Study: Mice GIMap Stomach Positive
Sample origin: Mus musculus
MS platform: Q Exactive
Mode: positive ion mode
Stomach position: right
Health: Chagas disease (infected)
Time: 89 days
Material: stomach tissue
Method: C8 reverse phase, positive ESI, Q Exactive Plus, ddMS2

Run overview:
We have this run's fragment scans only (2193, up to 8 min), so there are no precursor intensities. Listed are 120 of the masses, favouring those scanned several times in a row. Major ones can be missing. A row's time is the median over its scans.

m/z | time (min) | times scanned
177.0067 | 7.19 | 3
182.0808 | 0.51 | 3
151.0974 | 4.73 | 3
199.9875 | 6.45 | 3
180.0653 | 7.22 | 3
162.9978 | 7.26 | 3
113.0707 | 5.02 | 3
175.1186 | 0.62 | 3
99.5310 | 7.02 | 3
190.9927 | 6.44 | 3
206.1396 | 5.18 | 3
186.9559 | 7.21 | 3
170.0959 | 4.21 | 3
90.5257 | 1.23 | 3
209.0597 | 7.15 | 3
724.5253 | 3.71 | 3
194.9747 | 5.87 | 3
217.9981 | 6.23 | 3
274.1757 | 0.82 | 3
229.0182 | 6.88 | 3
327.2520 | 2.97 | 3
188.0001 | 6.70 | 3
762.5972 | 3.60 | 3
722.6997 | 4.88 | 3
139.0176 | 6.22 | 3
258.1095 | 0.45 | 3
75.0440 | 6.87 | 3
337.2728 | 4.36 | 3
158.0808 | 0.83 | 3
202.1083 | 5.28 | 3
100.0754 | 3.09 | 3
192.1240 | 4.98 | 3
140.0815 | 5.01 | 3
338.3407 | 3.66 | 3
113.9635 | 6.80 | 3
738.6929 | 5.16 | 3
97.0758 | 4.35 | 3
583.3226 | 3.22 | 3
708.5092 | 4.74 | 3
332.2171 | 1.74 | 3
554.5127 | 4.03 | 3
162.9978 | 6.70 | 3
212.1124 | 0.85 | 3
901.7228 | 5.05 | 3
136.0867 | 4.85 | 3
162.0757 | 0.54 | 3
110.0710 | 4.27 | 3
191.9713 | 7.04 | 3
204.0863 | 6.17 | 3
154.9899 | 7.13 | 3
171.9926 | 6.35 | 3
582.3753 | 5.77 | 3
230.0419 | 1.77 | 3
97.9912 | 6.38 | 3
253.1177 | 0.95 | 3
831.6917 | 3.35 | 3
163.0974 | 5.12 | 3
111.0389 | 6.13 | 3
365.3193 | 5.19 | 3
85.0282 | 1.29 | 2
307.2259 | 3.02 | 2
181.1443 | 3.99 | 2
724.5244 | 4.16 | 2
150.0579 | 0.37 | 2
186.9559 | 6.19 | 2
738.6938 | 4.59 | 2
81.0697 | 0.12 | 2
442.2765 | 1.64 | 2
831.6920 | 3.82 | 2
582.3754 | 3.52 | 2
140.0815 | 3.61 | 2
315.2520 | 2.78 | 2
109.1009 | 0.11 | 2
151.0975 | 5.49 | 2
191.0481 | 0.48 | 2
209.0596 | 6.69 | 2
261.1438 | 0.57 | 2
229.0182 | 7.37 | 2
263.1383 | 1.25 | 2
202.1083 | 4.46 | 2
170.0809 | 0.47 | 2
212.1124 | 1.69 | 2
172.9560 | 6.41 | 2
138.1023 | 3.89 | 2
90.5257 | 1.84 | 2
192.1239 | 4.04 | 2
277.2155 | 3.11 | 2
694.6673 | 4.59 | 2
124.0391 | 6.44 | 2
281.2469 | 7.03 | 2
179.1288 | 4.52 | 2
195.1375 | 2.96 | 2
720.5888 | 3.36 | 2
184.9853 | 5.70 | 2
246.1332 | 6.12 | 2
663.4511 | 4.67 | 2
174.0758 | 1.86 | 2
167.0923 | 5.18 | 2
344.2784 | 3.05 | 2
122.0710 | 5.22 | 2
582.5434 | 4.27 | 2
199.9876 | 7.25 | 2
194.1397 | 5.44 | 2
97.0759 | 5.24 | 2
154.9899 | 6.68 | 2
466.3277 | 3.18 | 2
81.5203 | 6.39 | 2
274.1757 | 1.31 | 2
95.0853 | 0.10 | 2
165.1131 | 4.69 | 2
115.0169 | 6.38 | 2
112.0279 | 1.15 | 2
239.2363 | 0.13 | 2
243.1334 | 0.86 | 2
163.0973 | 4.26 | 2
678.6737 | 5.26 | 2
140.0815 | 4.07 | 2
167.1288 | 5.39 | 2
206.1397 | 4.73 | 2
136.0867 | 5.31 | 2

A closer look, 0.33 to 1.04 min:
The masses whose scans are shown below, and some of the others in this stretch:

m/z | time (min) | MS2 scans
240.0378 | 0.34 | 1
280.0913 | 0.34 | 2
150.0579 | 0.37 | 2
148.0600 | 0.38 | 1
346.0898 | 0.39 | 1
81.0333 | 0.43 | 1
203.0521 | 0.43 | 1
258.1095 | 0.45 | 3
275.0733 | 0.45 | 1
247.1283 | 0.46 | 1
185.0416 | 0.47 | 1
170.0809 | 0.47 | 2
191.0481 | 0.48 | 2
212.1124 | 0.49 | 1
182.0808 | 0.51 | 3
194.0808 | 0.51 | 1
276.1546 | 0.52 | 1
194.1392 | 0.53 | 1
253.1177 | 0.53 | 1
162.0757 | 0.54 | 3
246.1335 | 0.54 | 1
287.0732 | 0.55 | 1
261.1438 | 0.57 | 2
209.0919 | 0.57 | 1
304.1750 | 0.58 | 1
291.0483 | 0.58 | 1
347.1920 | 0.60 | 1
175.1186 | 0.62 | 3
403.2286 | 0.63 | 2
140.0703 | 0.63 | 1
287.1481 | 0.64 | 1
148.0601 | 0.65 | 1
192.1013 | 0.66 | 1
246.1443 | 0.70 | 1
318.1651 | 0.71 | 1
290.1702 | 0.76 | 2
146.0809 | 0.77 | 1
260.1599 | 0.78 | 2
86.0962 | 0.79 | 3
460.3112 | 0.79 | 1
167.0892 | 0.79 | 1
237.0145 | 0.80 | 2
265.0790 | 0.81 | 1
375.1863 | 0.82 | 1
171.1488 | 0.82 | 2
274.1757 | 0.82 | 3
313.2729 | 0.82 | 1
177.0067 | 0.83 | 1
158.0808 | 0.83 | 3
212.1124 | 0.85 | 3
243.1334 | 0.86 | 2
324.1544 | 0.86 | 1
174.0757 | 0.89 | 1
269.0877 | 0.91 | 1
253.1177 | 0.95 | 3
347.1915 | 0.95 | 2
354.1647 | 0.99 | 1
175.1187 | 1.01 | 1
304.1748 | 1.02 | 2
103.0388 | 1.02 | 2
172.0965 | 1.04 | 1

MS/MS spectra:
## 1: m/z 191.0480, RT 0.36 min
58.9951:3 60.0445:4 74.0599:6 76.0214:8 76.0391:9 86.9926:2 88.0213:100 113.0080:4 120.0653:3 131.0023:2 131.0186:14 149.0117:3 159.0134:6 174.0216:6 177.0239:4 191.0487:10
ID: Ion C6H11N2O3S+, likely [M+H]+ of C6H10N2O3S; structure open. Estimated probability 0.96. Class: Carboxylic acids and derivatives.
Peak assignments: 191.0487 = precursor; 174.0216 = C6H8NO3S+; 88.0213 = C3H6NS+; 76.0391 = C2H6NO2+; 76.0214 = C2H6NS+; 74.0599 = C3H8NO+; 60.0445 = C2H6NO+
Ranked candidates for C6H10N2O3S [M+H]+: 2-[[(4R)-1,3-thiazolidine-4-carbonyl]amino]acetic acid, O=C(O)CNC(=O)C1CSCN1 (in silico) (22%); other (78%)

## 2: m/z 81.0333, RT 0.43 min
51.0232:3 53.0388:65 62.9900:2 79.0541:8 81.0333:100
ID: Ion formula C5H5O+; adduct and structure open. Estimated probability 1.00.
Peak assignments: 81.0333 = precursor; 53.0388 = C4H5+; 51.0232 = C4H3+

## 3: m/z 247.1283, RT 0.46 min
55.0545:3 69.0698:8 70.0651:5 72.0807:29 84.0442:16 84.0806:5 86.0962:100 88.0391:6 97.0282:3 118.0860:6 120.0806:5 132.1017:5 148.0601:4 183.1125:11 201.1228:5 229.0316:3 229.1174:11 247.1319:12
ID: Ion C10H19N2O5+, likely [M+H]+ of C10H18N2O5; structure open. Estimated probability 0.96. Class: Carboxylic acids and derivatives.
Peak assignments: 229.1174 = C10H17N2O4+; 201.1228 = C9H17N2O3+; 183.1125 = C9H15N2O2+; 132.1017 = C6H14NO2+; 120.0806 = C8H10N+; 118.0860 = C5H12NO2+; 88.0391 = C3H6NO2+; 86.0962 = C5H12N+; 84.0806 = C5H10N+; 84.0442 = C4H6NO+; 72.0807 = C4H10N+; 70.0651 = C4H8N+; 69.0698 = C5H9+
Ranked candidates for C10H18N2O5 [M+H]+: Ile-Asp, CCC(C)C(N)C(=O)NC(CC(=O)O)C(=O)O (14%); Leu-Asp, CC(C)CC(N)C(=O)NC(CC(=O)O)C(=O)O (12%); Asp-Ile, CCC(C)C(NC(=O)C(N)CC(=O)O)C(=O)O (3%); other (71%)

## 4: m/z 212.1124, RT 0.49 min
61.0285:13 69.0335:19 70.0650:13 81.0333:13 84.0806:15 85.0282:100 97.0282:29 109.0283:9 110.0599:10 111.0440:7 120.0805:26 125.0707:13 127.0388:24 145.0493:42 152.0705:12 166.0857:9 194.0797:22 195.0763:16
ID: [M+NH4]+ of C7H14O6; probably Methyl beta-galactoside, COC1OC(CO)C(O)C(O)C1O or a near isomer. Estimated probability 0.81. Class: Organooxygen compounds.
Peak assignments: 145.0493 = C6H9O4+; 127.0388 = C6H7O3+; 111.0440 = C6H7O2+; 109.0283 = C6H5O2+; 97.0282 = C5H5O2+; 85.0282 = C4H5O2+; 81.0333 = C5H5O+; 69.0335 = C4H5O+; 61.0285 = C2H5O2+

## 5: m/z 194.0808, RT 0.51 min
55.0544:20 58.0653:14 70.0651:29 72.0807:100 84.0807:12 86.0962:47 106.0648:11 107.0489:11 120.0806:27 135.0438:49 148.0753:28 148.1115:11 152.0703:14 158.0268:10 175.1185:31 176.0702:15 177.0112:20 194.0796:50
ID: Ion formula C10H12NO3+; adduct and structure open.

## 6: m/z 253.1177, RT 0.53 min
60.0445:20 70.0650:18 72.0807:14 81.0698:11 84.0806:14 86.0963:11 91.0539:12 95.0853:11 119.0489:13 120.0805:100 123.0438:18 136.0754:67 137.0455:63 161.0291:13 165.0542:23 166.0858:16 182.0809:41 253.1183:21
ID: [M+H]+ of C12H16N2O4; a weak lead is H-Phe-Ser-OH, NC(Cc1ccccc1)C(=O)NC(CO)C(=O)O or something close to it. Estimated probability 0.52. Class: Carboxylic acids and derivatives.
Peak assignments: 253.1183 = precursor; 182.0809 = C9H12NO3+; 166.0858 = C9H12NO2+; 165.0542 = C9H9O3+; 136.0754 = C8H10NO+; 123.0438 = C7H7O2+; 120.0805 = C8H10N+; 119.0489 = C8H7O+; 95.0853 = C7H11+; 91.0539 = C7H7+; 86.0963 = C5H12N+; 84.0806 = C5H10N+; 81.0698 = C6H9+; 72.0807 = C4H10N+; 70.0650 = C4H8N+; 60.0445 = C2H6NO+
Ranked candidates for C12H16N2O4 [M+H]+: H-Phe-Ser-OH, NC(Cc1ccccc1)C(=O)NC(CO)C(=O)O (40%); CC(N)C(=O)NC(Cc1ccc(O)cc1)C(=O)O (7%); other (53%)

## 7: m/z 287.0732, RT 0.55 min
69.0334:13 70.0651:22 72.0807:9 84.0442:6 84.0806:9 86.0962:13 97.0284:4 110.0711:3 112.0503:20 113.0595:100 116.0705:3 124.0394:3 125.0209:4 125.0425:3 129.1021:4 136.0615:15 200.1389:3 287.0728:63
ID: Fragments with one fitting formula: 113.0595 C6H9O2+, 112.0503 C4H6N3O+, 86.0962 C5H12N+, 84.0806 C5H10N+, 84.0442 C4H6NO+, 72.0807 C4H10N+, 70.0651 C4H8N+, 69.0334 C4H5O+. Commonly read as 70.0651 (proline immonium), though other structures fit. Candidate ion formulas, none certain: C8H11N6O6+, score 0.10.

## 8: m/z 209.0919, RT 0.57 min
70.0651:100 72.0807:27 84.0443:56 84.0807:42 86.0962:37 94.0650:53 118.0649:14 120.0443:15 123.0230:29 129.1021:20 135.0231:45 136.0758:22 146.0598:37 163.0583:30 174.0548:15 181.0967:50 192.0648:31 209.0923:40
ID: Tentative composition C10H13N2O3+. Estimated probability 0.84.
Peak assignments: 209.0923 = precursor; 192.0648 = C10H10NO3+; 181.0967 = C9H13N2O2+; 174.0548 = C10H8NO2+; 146.0598 = C9H8NO+; 136.0758 = C8H10NO+; 120.0443 = C7H6NO+; 118.0649 = C8H8N+; 94.0650 = C6H8N+; 84.0807 = C5H10N+; 84.0443 = C4H6NO+; 72.0807 = C4H10N+; 70.0651 = C4H8N+

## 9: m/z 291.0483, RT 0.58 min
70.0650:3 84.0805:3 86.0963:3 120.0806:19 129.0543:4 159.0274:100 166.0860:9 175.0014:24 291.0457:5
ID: Tentatively Deoxyinosine, O=c1[nH]cnc2c1ncn2C1CC(O)C(CO)O1 (C10H12N4O4, [M+K]+). This ion alone may not settle the call. Estimated probability 0.53.
Peak assignments: 291.0457 = precursor; 166.0860 = C9H12NO2+; 120.0806 = C8H10N+

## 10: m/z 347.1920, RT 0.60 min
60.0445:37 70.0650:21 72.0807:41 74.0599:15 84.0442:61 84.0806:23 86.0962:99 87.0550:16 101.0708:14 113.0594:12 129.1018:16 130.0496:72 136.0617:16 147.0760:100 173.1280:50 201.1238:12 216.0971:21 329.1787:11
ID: Ion C14H27N4O6+, likely [M+H]+ of C14H26N4O6; structure open. Estimated probability 0.99. Class: Polypeptides.
Peak assignments: 216.0971 = C8H14N3O4+; 201.1238 = C9H17N2O3+; 173.1280 = C8H17N2O2+; 147.0760 = C5H11N2O3+; 130.0496 = C5H8NO3+; 129.1018 = C6H13N2O+; 113.0594 = C6H9O2+; 101.0708 = C4H9N2O+; 87.0550 = C3H7N2O+; 86.0962 = C5H12N+; 84.0806 = C5H10N+; 84.0442 = C4H6NO+; 74.0599 = C3H8NO+; 72.0807 = C4H10N+; 70.0650 = C4H8N+; 60.0445 = C2H6NO+
Ranked candidates for C14H26N4O6 [M+H]+: Leu-Ser-Gln, CC(C)CC(N)C(=O)NC(CO)C(=O)NC(CCC(N)=O)C(=O)O (8%); Ser-Leu-Gln, CC(C)CC(NC(=O)C(N)CO)C(=O)NC(CCC(N)=O)C(=O)O (6%); other (86%)

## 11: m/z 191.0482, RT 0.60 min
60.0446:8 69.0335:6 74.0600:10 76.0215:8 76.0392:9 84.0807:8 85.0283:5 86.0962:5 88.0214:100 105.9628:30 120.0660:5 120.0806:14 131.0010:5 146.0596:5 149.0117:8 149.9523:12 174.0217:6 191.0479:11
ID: Ion C6H11N2O3S+, likely [M+H]+ of C6H10N2O3S; structure open. Estimated probability 0.76. Class: Carboxylic acids and derivatives.
Peak assignments: 191.0479 = precursor; 174.0217 = C6H8NO3S+; 120.0660 = C4H10NO3+; 88.0214 = C3H6NS+; 85.0283 = C4H5O2+; 84.0807 = C5H10N+; 76.0392 = C2H6NO2+; 76.0215 = C2H6NS+; 74.0600 = C3H8NO+; 69.0335 = C4H5O+; 60.0446 = C2H6NO+
Ranked candidates for C6H10N2O3S [M+H]+: 2-[[(4R)-1,3-thiazolidine-4-carbonyl]amino]acetic acid, O=C(O)CNC(=O)C1CSCN1 (in silico) (19%); other (81%)

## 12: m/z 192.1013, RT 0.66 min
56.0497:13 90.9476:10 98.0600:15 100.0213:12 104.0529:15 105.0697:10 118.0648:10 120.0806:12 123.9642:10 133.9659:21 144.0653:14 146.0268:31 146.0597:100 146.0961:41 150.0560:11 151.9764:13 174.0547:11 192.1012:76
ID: Ion formula C11H14NO2+; adduct and structure open. Estimated probability 0.94.
Peak assignments: 192.1012 = precursor; 146.0961 = C10H12N+; 146.0597 = C9H8NO+; 120.0806 = C8H10N+; 118.0648 = C8H8N+; 105.0697 = C8H9+; 98.0600 = C5H8NO+; 56.0497 = C3H6N+

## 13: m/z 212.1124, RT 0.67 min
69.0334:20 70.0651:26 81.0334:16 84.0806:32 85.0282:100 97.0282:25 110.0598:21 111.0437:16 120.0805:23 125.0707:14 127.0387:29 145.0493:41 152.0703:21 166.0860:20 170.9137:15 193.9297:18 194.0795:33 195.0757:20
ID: Ion formula C7H18NO6+; adduct and structure open. Estimated probability 1.00. Class: Organooxygen compounds.
Peak assignments: 145.0493 = C6H9O4+; 127.0387 = C6H7O3+; 111.0437 = C6H7O2+; 97.0282 = C5H5O2+; 85.0282 = C4H5O2+; 81.0334 = C5H5O+; 69.0334 = C4H5O+

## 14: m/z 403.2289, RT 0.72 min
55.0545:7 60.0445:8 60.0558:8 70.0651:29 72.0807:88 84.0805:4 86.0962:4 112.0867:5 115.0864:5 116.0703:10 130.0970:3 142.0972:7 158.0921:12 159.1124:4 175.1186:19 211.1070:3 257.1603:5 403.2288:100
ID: Ion C16H31N6O6+, likely [M+H]+ of C16H30N6O6; structure open. Estimated probability 0.99. Class: Polypeptides.
Peak assignments: 403.2288 = precursor; 257.1603 = C11H21N4O3+; 175.1186 = C6H15N4O2+; 159.1124 = C7H15N2O2+; 158.0921 = C6H12N3O2+; 142.0972 = C6H12N3O+; 116.0703 = C5H10NO2+; 115.0864 = C5H11N2O+; 112.0867 = C5H10N3+; 86.0962 = C5H12N+; 84.0805 = C5H10N+; 72.0807 = C4H10N+; 70.0651 = C4H8N+; 60.0445 = C2H6NO+; 55.0545 = C4H7+

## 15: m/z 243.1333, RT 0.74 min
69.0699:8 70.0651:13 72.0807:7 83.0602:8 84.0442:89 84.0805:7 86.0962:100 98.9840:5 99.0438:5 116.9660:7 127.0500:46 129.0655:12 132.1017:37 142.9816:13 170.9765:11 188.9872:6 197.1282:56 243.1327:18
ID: Ion formula C11H19N2O4+; adduct and structure open. Estimated probability 1.00. Class: Carboxylic acids and derivatives.
Peak assignments: 243.1327 = precursor; 197.1282 = C10H17N2O2+; 132.1017 = C6H14NO2+; 129.0655 = C5H9N2O2+; 127.0500 = C5H7N2O2+; 99.0438 = C5H7O2+; 86.0962 = C5H12N+; 84.0805 = C5H10N+; 84.0442 = C4H6NO+; 83.0602 = C4H7N2+; 72.0807 = C4H10N+; 70.0651 = C4H8N+; 69.0699 = C5H9+

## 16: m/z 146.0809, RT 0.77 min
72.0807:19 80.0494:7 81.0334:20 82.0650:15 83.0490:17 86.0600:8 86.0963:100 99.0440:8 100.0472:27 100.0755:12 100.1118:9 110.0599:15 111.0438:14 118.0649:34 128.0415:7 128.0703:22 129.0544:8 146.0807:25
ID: Tentative composition C6H12NO3+. Estimated probability 0.78.
Peak assignments: 146.0807 = precursor; 129.0544 = C6H9O3+; 128.0703 = C6H10NO2+; 111.0438 = C6H7O2+; 110.0599 = C6H8NO+; 100.0755 = C5H10NO+; 99.0440 = C5H7O2+; 86.0600 = C4H8NO+; 83.0490 = C5H7O+; 82.0650 = C5H8N+; 81.0334 = C5H5O+; 80.0494 = C5H6N+; 72.0807 = C4H10N+

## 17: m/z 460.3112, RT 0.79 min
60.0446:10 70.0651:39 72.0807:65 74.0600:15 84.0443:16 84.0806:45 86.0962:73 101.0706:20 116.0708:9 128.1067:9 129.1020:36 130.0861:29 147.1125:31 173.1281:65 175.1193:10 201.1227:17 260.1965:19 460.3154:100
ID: Fragments with one fitting formula: 173.1281 C8H17N2O2+, 147.1125 C6H15N2O2+, 130.0861 C6H12NO2+, 129.1020 C6H13N2O+, 128.1067 C7H14NO+, 116.0708 C5H10NO2+, 101.0706 C4H9N2O+, 86.0962 C5H12N+, 84.0806 C5H10N+, 84.0443 C4H6NO+, 74.0600 C3H8NO+, 72.0807 C4H10N+, 70.0651 C4H8N+, 60.0446 C2H6NO+. Commonly read as 86.0962 (leucine or isoleucine immonium), 84.0806 (lysine or pipecolate immonium), 84.0443 (glutamate or glutamine fragment), though other structures fit. Candidate ion formulas, none certain: C21H42N5O6+, score 0.26.

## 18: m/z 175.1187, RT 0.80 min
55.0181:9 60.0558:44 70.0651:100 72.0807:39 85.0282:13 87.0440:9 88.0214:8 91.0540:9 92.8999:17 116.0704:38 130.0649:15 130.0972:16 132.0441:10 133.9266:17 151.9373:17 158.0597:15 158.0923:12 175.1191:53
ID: [M+H]+ of C6H14N4O2, probably Arginine, NC(N)=NCCCC(N)C(=O)O. Estimated probability 0.86. Class: Carboxylic acids and derivatives.
Peak assignments: 175.1191 = precursor; 158.0923 = C6H12N3O2+; 130.0972 = C5H12N3O+; 116.0704 = C5H10NO2+; 87.0440 = C4H7O2+; 85.0282 = C4H5O2+; 72.0807 = C4H10N+; 70.0651 = C4H8N+; 55.0181 = C3H3O+
Ranked candidates for C6H14N4O2 [M+H]+: Arginine, NC(N)=NCCCC(N)C(=O)O (86%); other (14%)

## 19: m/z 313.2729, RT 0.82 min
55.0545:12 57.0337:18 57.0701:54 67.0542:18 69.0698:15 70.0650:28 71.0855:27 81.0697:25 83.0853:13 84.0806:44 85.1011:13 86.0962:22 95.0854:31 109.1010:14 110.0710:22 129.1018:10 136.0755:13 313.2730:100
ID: Fragments with one fitting formula: 110.0710 C5H8N3+, 109.1010 C8H13+, 95.0854 C7H11+, 86.0962 C5H12N+, 85.1011 C6H13+, 84.0806 C5H10N+, 83.0853 C6H11+, 81.0697 C6H9+, 71.0855 C5H11+, 70.0650 C4H8N+, 69.0698 C5H9+, 67.0542 C5H7+, 57.0701 C4H9+, 57.0337 C3H5O+, 55.0545 C4H7+. Commonly read as 110.0710 (histidine immonium), 86.0962 (leucine or isoleucine immonium), 84.0806 (lysine or pipecolate immonium), though other structures fit.

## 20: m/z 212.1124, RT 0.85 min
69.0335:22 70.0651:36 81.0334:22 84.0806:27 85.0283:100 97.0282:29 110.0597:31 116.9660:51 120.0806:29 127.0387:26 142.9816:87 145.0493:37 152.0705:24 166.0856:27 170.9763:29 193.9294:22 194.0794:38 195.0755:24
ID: Tentative composition C7H18NO6+.

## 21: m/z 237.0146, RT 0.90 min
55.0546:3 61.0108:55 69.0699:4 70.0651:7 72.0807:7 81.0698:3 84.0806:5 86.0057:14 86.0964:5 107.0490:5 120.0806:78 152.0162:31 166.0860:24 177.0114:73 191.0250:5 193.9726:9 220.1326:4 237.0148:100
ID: Ion formula C10H9N2OS2+; adduct and structure open. Estimated probability 0.93. Class: Benzothiazoles.
Peak assignments: 237.0148 = precursor; 177.0114 = C8H5N2OS+; 152.0162 = C7H6NOS+; 107.0490 = C7H7O+; 86.0057 = C3H4NS+; 61.0108 = C2H5S+

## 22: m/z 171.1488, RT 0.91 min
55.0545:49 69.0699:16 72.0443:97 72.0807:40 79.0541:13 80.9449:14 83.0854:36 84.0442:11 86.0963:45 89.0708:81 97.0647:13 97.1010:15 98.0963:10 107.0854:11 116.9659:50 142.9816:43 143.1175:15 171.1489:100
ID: Ion C9H19N2O+, likely [M+H]+ of C9H18N2O; structure open. Estimated probability 0.83.
Peak assignments: 171.1489 = precursor; 143.1175 = C7H15N2O+; 107.0854 = C8H11+; 98.0963 = C6H12N+; 97.1010 = C7H13+; 97.0647 = C6H9O+; 89.0708 = C3H9N2O+; 86.0963 = C5H12N+; 84.0442 = C4H6NO+; 83.0854 = C6H11+; 79.0541 = C6H7+; 72.0807 = C4H10N+; 72.0443 = C3H6NO+; 69.0699 = C5H9+; 55.0545 = C4H7+
Ranked candidates for C9H18N2O [M+H]+: 3-Cyclohexyl-1,1-dimethylurea, CN(C)C(=O)NC1CCCCC1 (15%); other (85%)

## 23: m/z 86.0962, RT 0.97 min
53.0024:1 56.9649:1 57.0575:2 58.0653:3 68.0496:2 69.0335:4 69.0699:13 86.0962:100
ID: Ion C5H12N+, likely [M+H]+ of C5H11N; structure open. Estimated probability 0.80.
Peak assignments: 86.0962 = precursor; 69.0699 = C5H9+; 58.0653 = C3H8N+
Ranked candidates for C5H11N [M+H]+: pentan-2-imine, CCCC(C)=N (7%); Piperidine, C1CCNCC1 (7%); other (86%)

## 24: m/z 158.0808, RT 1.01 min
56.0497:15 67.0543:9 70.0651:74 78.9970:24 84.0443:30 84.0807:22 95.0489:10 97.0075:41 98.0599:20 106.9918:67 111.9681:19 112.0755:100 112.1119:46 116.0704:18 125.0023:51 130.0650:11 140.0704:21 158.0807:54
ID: Ion formula C7H12NO3+; adduct and structure open. Estimated probability 0.94.
Peak assignments: 158.0807 = precursor; 140.0704 = C7H10NO2+; 116.0704 = C5H10NO2+; 112.0755 = C6H10NO+; 98.0599 = C5H8NO+; 95.0489 = C6H7O+; 84.0807 = C5H10N+; 84.0443 = C4H6NO+; 70.0651 = C4H8N+; 67.0543 = C5H7+; 56.0497 = C3H6N+

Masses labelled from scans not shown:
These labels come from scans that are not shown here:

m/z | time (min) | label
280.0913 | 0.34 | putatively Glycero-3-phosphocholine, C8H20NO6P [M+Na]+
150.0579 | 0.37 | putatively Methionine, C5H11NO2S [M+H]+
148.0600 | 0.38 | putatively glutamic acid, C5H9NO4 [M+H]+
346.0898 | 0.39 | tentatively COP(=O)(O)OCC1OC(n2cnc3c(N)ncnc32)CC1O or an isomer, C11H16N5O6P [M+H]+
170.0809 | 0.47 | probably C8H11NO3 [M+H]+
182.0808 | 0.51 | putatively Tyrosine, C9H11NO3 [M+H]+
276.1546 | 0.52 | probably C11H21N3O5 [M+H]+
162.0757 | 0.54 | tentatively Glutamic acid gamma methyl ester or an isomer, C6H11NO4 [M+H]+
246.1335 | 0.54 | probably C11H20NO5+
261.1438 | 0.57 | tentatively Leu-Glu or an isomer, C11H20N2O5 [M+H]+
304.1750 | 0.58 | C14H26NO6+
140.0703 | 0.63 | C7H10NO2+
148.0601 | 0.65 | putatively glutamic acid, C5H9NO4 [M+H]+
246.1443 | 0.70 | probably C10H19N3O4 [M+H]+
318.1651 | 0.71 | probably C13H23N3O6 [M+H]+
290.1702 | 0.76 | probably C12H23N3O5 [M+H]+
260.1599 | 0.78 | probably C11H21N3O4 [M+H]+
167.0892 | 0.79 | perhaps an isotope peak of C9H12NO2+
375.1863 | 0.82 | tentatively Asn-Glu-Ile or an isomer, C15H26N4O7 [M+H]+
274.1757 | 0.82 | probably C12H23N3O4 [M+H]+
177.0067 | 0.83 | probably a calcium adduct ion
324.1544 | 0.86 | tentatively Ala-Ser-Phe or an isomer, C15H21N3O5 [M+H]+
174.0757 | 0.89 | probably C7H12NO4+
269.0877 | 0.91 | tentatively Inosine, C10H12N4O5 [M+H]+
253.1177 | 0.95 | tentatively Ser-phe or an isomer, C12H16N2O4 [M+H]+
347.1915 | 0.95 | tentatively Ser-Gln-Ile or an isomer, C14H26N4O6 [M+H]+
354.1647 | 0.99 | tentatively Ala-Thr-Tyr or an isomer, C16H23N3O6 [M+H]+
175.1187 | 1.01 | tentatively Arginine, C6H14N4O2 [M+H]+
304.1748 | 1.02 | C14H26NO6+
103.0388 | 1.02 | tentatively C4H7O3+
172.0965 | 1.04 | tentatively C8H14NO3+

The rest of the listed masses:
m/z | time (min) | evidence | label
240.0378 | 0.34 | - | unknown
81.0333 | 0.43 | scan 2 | C5H5O+
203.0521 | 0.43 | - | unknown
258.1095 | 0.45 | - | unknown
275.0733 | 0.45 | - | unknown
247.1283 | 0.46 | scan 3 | probably C10H18N2O5 [M+H]+
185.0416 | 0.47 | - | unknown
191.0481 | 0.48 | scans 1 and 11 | probably C6H10N2O3S [M+H]+
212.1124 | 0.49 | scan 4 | likely Methyl beta-galactoside or an isomer, C7H14O6 [M+NH4]+
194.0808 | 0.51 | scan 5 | probably C10H12NO3+
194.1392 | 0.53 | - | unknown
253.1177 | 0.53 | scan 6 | tentatively H-Phe-Ser-OH or an isomer, C12H16N2O4 [M+H]+
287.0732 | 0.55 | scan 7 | unknown
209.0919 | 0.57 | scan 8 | tentatively C10H13N2O3+
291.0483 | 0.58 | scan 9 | tentatively Deoxyinosine, C10H12N4O4 [M+K]+
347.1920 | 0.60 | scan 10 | probably C14H26N4O6 [M+H]+
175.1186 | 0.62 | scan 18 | likely Arginine, C6H14N4O2 [M+H]+
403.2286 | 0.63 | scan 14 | probably C16H30N6O6 [M+H]+
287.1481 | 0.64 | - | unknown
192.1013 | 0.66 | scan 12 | C11H14NO2+
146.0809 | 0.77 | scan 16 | tentatively C6H12NO3+
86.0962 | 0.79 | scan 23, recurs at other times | probably C5H11N [M+H]+ (perhaps background, or a peak's tail)
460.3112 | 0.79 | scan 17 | unknown
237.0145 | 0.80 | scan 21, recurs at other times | C10H9N2OS2+ (perhaps background, or a peak's tail)
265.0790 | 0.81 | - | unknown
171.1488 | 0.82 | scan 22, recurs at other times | probably C9H18N2O [M+H]+ (perhaps background, or a peak's tail)
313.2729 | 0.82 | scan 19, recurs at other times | unknown (perhaps background, or a peak's tail)
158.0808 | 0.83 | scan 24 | C7H12NO3+
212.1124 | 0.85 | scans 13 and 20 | C7H18NO6+
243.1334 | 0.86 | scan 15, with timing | probably [M+H-NH3]+ of the molecule that gives 260.1599 (C11H21N3O4)

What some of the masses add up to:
- At 0.78 min, 2 masses probably come from one molecule, C11H21N3O4: 260.1599 [M+H]+ and 243.1334 [M+H-NH3]+.